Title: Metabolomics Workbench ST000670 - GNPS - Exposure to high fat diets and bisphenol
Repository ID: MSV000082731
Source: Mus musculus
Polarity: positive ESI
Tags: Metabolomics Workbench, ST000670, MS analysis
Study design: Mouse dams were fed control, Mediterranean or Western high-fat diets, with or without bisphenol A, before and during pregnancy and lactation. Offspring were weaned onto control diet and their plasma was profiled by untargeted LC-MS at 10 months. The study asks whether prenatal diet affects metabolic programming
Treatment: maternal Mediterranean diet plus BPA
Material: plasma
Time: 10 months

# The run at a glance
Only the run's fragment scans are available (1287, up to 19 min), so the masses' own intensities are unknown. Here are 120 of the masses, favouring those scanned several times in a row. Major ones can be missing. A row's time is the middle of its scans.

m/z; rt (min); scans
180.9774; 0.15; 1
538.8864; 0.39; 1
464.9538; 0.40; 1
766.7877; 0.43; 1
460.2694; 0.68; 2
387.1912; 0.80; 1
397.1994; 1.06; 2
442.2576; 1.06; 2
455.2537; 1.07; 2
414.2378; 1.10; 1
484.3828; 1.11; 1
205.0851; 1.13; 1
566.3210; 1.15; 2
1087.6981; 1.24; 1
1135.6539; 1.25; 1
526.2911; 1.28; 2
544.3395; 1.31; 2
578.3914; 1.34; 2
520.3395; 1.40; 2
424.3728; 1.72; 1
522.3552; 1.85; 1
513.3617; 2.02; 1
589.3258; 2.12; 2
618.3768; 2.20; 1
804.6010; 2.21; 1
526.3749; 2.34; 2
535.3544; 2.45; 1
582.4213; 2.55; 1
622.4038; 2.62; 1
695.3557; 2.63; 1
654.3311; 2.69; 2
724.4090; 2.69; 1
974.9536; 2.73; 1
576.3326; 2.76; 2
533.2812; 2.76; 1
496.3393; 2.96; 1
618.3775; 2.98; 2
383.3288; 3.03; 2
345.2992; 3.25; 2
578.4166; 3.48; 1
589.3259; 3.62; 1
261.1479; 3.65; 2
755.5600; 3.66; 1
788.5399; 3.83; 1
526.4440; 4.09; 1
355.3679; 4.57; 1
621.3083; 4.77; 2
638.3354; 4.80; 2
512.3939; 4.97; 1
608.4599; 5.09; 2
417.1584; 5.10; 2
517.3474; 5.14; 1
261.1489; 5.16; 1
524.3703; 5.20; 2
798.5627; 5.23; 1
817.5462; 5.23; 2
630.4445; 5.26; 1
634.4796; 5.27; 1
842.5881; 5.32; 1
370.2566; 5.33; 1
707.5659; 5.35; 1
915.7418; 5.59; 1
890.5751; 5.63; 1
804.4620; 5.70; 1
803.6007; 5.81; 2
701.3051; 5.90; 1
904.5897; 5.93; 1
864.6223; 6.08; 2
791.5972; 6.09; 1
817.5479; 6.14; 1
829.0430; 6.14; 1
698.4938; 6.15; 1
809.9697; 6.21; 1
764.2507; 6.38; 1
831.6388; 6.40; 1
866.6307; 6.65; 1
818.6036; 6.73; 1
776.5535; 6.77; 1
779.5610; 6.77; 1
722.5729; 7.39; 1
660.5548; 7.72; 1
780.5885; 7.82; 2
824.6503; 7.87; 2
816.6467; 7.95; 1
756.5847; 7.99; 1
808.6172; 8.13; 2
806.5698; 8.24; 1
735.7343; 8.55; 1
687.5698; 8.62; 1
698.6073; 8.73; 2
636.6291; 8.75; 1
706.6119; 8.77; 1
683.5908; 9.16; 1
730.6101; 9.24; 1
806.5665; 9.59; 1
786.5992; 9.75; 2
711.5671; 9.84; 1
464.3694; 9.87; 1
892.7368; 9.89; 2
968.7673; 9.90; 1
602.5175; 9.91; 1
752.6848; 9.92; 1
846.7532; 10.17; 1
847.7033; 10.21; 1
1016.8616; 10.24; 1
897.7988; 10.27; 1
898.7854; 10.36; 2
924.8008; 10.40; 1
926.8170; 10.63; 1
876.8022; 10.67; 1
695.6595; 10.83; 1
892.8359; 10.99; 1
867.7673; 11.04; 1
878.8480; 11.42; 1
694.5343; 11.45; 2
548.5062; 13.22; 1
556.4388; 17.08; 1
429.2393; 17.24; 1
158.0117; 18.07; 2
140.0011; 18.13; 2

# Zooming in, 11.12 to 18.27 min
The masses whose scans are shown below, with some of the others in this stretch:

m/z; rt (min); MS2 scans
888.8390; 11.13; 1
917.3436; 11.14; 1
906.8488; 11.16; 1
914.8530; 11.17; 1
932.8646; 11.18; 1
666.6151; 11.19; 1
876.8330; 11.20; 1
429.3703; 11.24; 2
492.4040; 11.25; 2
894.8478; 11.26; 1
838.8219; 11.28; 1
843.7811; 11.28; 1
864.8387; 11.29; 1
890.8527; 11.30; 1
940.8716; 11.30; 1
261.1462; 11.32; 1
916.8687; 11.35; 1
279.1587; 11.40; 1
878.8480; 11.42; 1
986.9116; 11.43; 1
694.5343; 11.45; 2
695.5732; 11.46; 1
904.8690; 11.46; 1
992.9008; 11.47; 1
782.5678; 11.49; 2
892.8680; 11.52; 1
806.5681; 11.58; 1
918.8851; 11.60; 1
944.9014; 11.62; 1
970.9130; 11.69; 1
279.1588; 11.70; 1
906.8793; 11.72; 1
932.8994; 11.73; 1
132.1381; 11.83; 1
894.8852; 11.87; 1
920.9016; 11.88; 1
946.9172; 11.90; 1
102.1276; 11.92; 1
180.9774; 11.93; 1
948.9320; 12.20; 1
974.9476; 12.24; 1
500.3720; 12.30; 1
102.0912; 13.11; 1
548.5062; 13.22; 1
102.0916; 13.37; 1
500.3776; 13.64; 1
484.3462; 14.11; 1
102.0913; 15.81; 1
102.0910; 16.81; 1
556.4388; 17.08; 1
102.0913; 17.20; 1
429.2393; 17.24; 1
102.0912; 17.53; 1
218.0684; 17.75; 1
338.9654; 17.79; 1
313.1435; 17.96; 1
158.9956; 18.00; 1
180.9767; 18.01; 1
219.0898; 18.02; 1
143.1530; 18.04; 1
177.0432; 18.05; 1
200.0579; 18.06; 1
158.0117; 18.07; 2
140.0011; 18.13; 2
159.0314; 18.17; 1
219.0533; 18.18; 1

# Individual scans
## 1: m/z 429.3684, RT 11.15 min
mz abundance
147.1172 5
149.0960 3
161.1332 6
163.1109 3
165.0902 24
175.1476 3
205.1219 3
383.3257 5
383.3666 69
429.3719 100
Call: Small ions: 161.1332 C12H17+, 147.1172 C11H15+.

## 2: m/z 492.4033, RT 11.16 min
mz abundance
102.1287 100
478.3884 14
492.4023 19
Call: Ion formula probably C30H54NO4+. (p = 0.50).
Annotated peaks:
  102.1287 = C6H16N+
  478.3884 = C29H52NO4+ loss of CH2
  492.4023 = C30H54NO4+ (precursor)

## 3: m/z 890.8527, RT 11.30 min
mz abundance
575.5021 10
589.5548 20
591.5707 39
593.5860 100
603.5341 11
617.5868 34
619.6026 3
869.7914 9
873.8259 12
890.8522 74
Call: Composition C57H112NO5+; not identified further. (p = 0.99). Class: Glycerolipids.
Annotated peaks:
  589.5548 = C39H73O3+
  591.5707 = C39H75O3+
  593.5860 = C39H77O3+
  617.5868 = C41H77O3+
  873.8259 = C57H109O5+ loss of NH3
  890.8522 = C57H112NO5+ (precursor)

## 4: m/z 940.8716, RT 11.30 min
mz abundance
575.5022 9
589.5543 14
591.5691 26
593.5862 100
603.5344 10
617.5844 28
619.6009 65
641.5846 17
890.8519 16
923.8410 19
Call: Ion formula probably C61H114NO5+.
Annotated peaks:
  575.5022 = C37H67O4+
  589.5543 = C39H73O3+
  591.5691 = C39H75O3+
  593.5862 = C39H77O3+
  603.5344 = C39H71O4+
  617.5844 = C41H77O3+
  619.6009 = C41H79O3+
  641.5846 = C43H77O3+
  890.8519 = C57H112NO5+ loss of C4H2
  923.8410 = C61H111O5+ loss of NH3

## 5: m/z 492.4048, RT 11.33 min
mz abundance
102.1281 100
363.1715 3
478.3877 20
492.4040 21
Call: Ion formula probably C30H54NO4+. (p = 0.50).
Annotated peaks:
  102.1281 = C6H16N+
  478.3877 = C29H52NO4+ loss of CH2
  492.4040 = C30H54NO4+ (precursor)

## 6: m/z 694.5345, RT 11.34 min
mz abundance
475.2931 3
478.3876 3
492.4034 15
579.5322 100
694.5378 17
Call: Composition C37H77NO8P+; not identified further.

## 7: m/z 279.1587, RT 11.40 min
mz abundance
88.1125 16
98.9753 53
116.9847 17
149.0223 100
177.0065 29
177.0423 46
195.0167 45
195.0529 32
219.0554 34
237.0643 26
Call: Likely formula C16H22O4 ([M+H]+, ion C16H23O4+). Much of the strong signal is not assigned to this ion.

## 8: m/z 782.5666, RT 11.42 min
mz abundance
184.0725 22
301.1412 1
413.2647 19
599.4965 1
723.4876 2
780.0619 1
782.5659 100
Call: Likely formula C44H80NO8P ([M+H]+, ion C44H81NO8P+). (p = 0.78).
Annotated peaks:
  184.0725 = C5H15NO4P+
  413.2647 = C19H42O7P+
  782.5659 = C44H81NO8P+ (precursor)

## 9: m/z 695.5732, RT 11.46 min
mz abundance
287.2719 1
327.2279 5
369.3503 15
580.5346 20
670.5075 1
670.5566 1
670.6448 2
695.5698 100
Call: Ion formula probably C47H76NaO2+.

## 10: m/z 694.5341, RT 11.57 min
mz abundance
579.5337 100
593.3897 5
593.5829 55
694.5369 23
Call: Ion formula probably C37H77NO8P+. A better scan would help confirm this.

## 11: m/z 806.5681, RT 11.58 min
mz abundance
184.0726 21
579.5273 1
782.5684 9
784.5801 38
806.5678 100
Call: Ion formula probably C46H81NO8P+.

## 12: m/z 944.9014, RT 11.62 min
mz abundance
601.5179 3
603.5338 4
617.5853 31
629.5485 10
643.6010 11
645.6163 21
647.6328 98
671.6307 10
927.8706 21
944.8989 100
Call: Ion formula probably C61H118NO5+.
Annotated peaks:
  603.5338 = C39H71O4+
  617.5853 = C41H77O3+
  643.6010 = C43H79O3+
  645.6163 = C43H81O3+
  647.6328 = C43H83O3+
  671.6307 = C45H83O3+
  927.8706 = C61H115O5+ loss of NH3
  944.8989 = C61H118NO5+ (precursor)

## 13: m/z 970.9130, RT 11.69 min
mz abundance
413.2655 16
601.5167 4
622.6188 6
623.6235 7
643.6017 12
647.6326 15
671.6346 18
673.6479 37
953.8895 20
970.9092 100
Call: Ion formula probably C63H120NO5+.
Annotated peaks:
  601.5167 = C39H69O4+
  643.6017 = C43H79O3+
  647.6326 = C43H83O3+
  671.6346 = C45H83O3+
  673.6479 = C45H85O3+
  953.8895 = C63H117O5+ loss of NH3
  970.9092 = C63H120NO5+ (precursor)

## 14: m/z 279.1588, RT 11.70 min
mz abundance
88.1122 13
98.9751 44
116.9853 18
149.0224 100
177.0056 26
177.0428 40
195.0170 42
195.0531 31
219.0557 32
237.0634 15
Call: Likely formula C16H22O4 ([M+H]+, ion C16H23O4+). Much of the strong signal is not assigned to this ion.

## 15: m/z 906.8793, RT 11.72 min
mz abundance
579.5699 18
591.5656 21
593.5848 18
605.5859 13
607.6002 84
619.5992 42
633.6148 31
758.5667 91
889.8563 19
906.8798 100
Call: Ion formula probably C58H116NO5+. (p = 0.67).
Annotated peaks:
  579.5699 = C38H75O3+
  593.5848 = C39H77O3+
  605.5859 = C40H77O3+
  607.6002 = C40H79O3+
  619.5992 = C41H79O3+
  633.6148 = C42H81O3+
  889.8563 = C58H113O5+ loss of NH3
  906.8798 = C58H116NO5+ (precursor)

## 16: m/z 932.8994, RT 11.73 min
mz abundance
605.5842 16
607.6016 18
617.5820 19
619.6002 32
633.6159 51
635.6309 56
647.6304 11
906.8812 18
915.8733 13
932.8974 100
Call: Ion formula probably C60H118NO5+. (p = 0.78).
Annotated peaks:
  605.5842 = C40H77O3+
  607.6016 = C40H79O3+
  617.5820 = C41H77O3+
  619.6002 = C41H79O3+
  633.6159 = C42H81O3+
  635.6309 = C42H83O3+
  647.6304 = C43H83O3+
  906.8812 = C58H116NO5+ loss of C2H2
  915.8733 = C60H115O5+ loss of NH3
  932.8974 = C60H118NO5+ (precursor)

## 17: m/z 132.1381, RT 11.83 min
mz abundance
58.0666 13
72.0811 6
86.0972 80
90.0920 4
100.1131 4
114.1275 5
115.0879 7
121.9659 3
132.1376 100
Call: Likely formula C7H17NO ([M+H]+, ion C7H18NO+). (p = 0.92).
Annotated peaks:
  72.0811 = C4H10N+ loss of C3H8O
  86.0972 = C5H12N+ loss of C2H6O
  90.0920 = C4H12NO+ loss of C3H6
  100.1131 = C6H14N+ loss of CH4O
  114.1275 = C7H16N+ loss of H2O
  132.1376 = C7H18NO+ (precursor)

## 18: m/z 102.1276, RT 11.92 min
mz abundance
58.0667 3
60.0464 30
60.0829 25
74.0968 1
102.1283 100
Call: Ion formula probably C6H16N+.

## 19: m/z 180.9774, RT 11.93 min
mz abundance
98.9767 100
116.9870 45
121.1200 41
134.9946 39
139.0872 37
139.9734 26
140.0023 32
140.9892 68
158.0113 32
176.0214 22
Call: Unassigned.

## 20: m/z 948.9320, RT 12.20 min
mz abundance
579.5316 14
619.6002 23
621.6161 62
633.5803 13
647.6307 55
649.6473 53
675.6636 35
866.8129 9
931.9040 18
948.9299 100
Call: Ion formula probably C61H122NO5+.
Annotated peaks:
  579.5316 = C37H71O4+
  619.6002 = C41H79O3+
  621.6161 = C41H81O3+
  647.6307 = C43H83O3+
  649.6473 = C43H85O3+
  675.6636 = C45H87O3+
  931.9040 = C61H119O5+ loss of NH3
  948.9299 = C61H122NO5+ (precursor)

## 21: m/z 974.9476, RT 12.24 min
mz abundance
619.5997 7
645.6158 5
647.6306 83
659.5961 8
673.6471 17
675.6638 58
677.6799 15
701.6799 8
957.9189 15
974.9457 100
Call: Ion formula probably C63H124NO5+.
Annotated peaks:
  619.5997 = C41H79O3+
  645.6158 = C43H81O3+
  647.6306 = C43H83O3+
  673.6471 = C45H85O3+
  675.6638 = C45H87O3+
  677.6799 = C45H89O3+
  701.6799 = C47H89O3+
  957.9189 = C63H121O5+ loss of NH3
  974.9457 = C63H124NO5+ (precursor)

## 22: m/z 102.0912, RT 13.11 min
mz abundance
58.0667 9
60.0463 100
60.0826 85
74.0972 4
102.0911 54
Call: Ion formula probably C5H12NO+.

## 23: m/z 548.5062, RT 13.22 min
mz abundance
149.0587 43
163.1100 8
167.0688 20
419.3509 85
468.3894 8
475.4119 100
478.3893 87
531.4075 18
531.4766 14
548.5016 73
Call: [M+NH4]+ of C35H62O3; probably Irganox 1076, CCCCCCCCCCCCCCCCCCOC(=O)CCc1cc(C(C)(C)C)c(O)c(C(C)(C)C)c1 or a near isomer. (p = 0.78).
Annotated peaks:
  149.0587 = C9H9O2+
  167.0688 = C9H11O3+
  419.3509 = C27H47O3+
  475.4119 = C31H55O3+ loss of C4H11N
  531.4766 = C35H63O3+ loss of NH3
  548.5016 = C35H66NO3+ (precursor)

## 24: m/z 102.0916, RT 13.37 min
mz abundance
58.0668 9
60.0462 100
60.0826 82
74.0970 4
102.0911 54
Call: Ion formula probably C5H12NO+.

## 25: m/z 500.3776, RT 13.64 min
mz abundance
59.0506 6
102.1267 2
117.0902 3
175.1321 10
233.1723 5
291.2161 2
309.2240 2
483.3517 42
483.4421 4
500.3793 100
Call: Tentatively PPG (8), CC(O)COC(C)COC(C)COC(C)COC(C)COC(C)COC(C)COC(C)CO or a related isomer (C24H50O9, [M+NH4]+). (p = 0.66). Class: Organooxygen compounds.
Candidates for C24H50O9 [M+NH4]+, with the chance of each:
  0.10 PPG (8), CC(O)COC(C)COC(C)COC(C)COC(C)COC(C)COC(C)COC(C)CO
  0.07 CC(O)COC(C)COC(C)COC(C)COCC(C)OCC(C)OCC(C)OCC(C)O
  0.06 OCCCOCCCOCCCOCCCOCCCOCCCOCCCOCCCO
  0.77 none of these
Annotated peaks:
  117.0902 = C6H13O2+
  175.1321 = C9H19O3+
  483.3517 = C24H51O9+ loss of NH3
  500.3793 = C24H54NO9+ (precursor)

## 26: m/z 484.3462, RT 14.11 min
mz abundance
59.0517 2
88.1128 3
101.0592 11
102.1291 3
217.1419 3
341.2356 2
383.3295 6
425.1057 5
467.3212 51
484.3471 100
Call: Candidate ion formulas, none certain: C27H50NO4S+ 0.17. Mass differences fit NH3 to 467.3212. Small ions: 88.1128 C5H14N+.

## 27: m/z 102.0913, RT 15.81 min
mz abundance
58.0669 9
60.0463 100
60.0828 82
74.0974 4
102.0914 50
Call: Ion formula probably C5H12NO+.

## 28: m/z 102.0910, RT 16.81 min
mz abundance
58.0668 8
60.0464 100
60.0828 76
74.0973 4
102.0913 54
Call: Ion formula probably C5H12NO+.

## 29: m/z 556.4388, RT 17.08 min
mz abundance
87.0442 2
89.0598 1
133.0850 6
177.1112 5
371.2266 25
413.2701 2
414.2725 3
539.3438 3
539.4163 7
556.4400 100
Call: Tentatively Octaethylene glycol monododecyl ether, CCCCCCCCCCCCOCCOCCOCCOCCOCCOCCOCCOCCO or a related isomer (C28H58O9, [M+NH4]+). (p = 0.51).
Candidates for C28H58O9 [M+NH4]+, with the chance of each:
  0.40 Octaethylene glycol monododecyl ether, CCCCCCCCCCCCOCCOCCOCCOCCOCCOCCOCCOCCO
  0.60 none of these
Annotated peaks:
  87.0442 = C4H7O2+
  89.0598 = C4H9O2+
  133.0850 = C6H13O3+
  177.1112 = C8H17O4+
  371.2266 = C16H35O9+
  539.4163 = C28H59O9+ loss of NH3
  556.4400 = C28H62NO9+ (precursor)

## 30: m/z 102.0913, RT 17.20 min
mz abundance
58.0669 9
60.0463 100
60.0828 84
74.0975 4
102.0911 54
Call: Ion formula probably C5H12NO+.

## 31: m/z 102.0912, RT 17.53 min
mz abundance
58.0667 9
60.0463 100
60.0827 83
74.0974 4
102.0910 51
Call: Ion formula probably C5H12NO+.

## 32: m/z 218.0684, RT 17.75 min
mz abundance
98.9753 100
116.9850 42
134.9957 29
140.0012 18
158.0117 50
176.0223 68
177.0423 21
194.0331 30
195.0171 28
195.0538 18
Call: Likely calcium adduct ion: CaC5H14N4O3+. (p = 0.59)

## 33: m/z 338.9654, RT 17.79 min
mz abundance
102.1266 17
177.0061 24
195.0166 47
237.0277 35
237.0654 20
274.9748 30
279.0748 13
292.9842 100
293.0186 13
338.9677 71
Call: Small ions: 102.1266 C6H16N+.

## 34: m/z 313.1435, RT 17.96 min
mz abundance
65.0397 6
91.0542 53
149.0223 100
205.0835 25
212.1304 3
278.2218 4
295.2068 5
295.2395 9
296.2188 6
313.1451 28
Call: [M+H]+ of C19H20O4; probably Benzyl butyl phthalate, CCCCOC(=O)c1ccccc1C(=O)OCc1ccccc1 or a near isomer. A better scan would help confirm this. (p = 0.82).
Annotated peaks:
  91.0542 = C7H7+
  149.0223 = C8H5O3+
  313.1451 = C19H21O4+ (precursor)

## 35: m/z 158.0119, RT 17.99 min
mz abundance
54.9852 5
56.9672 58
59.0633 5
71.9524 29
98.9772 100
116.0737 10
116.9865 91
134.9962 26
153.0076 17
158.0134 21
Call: Reads as inorganic or metal-containing ion. (p = 0.80)

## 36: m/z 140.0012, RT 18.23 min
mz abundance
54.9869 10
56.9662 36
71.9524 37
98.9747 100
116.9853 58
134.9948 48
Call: Reads as inorganic or metal-containing ion. (p = 0.80)

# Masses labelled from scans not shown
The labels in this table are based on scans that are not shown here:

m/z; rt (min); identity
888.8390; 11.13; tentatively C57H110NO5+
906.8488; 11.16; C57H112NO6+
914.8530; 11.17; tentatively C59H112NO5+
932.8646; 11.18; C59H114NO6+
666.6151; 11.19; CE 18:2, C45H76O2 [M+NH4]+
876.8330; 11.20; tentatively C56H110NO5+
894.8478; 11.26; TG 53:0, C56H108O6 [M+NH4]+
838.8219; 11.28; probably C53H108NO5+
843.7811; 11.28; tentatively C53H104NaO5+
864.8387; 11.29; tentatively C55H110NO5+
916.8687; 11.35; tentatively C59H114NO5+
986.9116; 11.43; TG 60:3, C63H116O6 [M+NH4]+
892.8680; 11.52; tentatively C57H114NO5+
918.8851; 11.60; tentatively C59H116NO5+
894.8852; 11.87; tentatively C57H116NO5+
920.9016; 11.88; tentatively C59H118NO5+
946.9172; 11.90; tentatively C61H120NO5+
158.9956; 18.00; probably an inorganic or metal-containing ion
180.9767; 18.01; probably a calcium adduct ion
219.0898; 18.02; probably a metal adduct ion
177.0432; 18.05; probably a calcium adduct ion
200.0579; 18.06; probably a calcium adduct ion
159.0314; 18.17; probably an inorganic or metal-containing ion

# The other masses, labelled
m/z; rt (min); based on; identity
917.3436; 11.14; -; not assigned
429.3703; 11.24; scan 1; not assigned
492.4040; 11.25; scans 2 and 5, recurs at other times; tentatively C30H54NO4+ (perhaps background, or a peak's tail)
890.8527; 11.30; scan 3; C57H112NO5+
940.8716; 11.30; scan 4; tentatively C61H114NO5+
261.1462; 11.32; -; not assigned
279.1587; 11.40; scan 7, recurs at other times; probably C16H22O4 [M+H]+ (the spectrum may be mixed) (perhaps background, or a peak's tail)
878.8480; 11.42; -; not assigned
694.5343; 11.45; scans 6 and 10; probably C37H77NO8P+
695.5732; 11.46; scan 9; tentatively C47H76NaO2+
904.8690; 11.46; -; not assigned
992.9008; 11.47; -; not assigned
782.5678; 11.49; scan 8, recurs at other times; probably C44H80NO8P [M+H]+ (perhaps background, or a peak's tail)
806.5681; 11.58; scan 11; tentatively C46H81NO8P+
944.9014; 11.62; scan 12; tentatively C61H118NO5+
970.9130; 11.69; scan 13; tentatively C63H120NO5+
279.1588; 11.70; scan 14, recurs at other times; probably C16H22O4 [M+H]+ (the spectrum may be mixed) (perhaps background, or a peak's tail)
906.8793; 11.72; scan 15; tentatively C58H116NO5+
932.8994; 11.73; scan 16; tentatively C60H118NO5+
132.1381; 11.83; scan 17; probably C7H17NO [M+H]+
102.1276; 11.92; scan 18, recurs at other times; tentatively C6H16N+ (perhaps background, or a peak's tail)
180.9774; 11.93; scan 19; not assigned
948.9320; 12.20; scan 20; tentatively C61H122NO5+
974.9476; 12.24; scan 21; tentatively C63H124NO5+
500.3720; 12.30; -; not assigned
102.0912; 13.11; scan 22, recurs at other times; tentatively C5H12NO+ (perhaps background, or a peak's tail)
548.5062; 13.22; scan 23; likely Irganox 1076 or an isomer, C35H62O3 [M+NH4]+, usually a lab contaminant
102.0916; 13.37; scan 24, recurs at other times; tentatively C5H12NO+ (perhaps background, or a peak's tail)
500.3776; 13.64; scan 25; tentatively PPG (8) or an isomer, C24H50O9 [M+NH4]+, usually a lab contaminant
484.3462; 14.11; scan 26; not assigned
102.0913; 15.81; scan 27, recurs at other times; tentatively C5H12NO+ (perhaps background, or a peak's tail)
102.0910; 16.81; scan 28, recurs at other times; tentatively C5H12NO+ (perhaps background, or a peak's tail)
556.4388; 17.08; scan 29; tentatively Octaethylene glycol monododecyl ether or an isomer, C28H58O9 [M+NH4]+, usually a lab contaminant
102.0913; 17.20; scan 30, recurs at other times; tentatively C5H12NO+ (perhaps background, or a peak's tail)
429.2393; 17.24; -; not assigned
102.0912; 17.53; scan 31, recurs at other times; tentatively C5H12NO+ (perhaps background, or a peak's tail)
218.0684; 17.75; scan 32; probably a calcium adduct ion
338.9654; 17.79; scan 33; not assigned
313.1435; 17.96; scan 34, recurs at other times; likely Benzyl butyl phthalate or an isomer, C19H20O4 [M+H]+, usually a lab contaminant (perhaps background, or a peak's tail)
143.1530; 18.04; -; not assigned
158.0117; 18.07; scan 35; probably an inorganic or metal-containing ion
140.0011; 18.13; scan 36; probably an inorganic or metal-containing ion
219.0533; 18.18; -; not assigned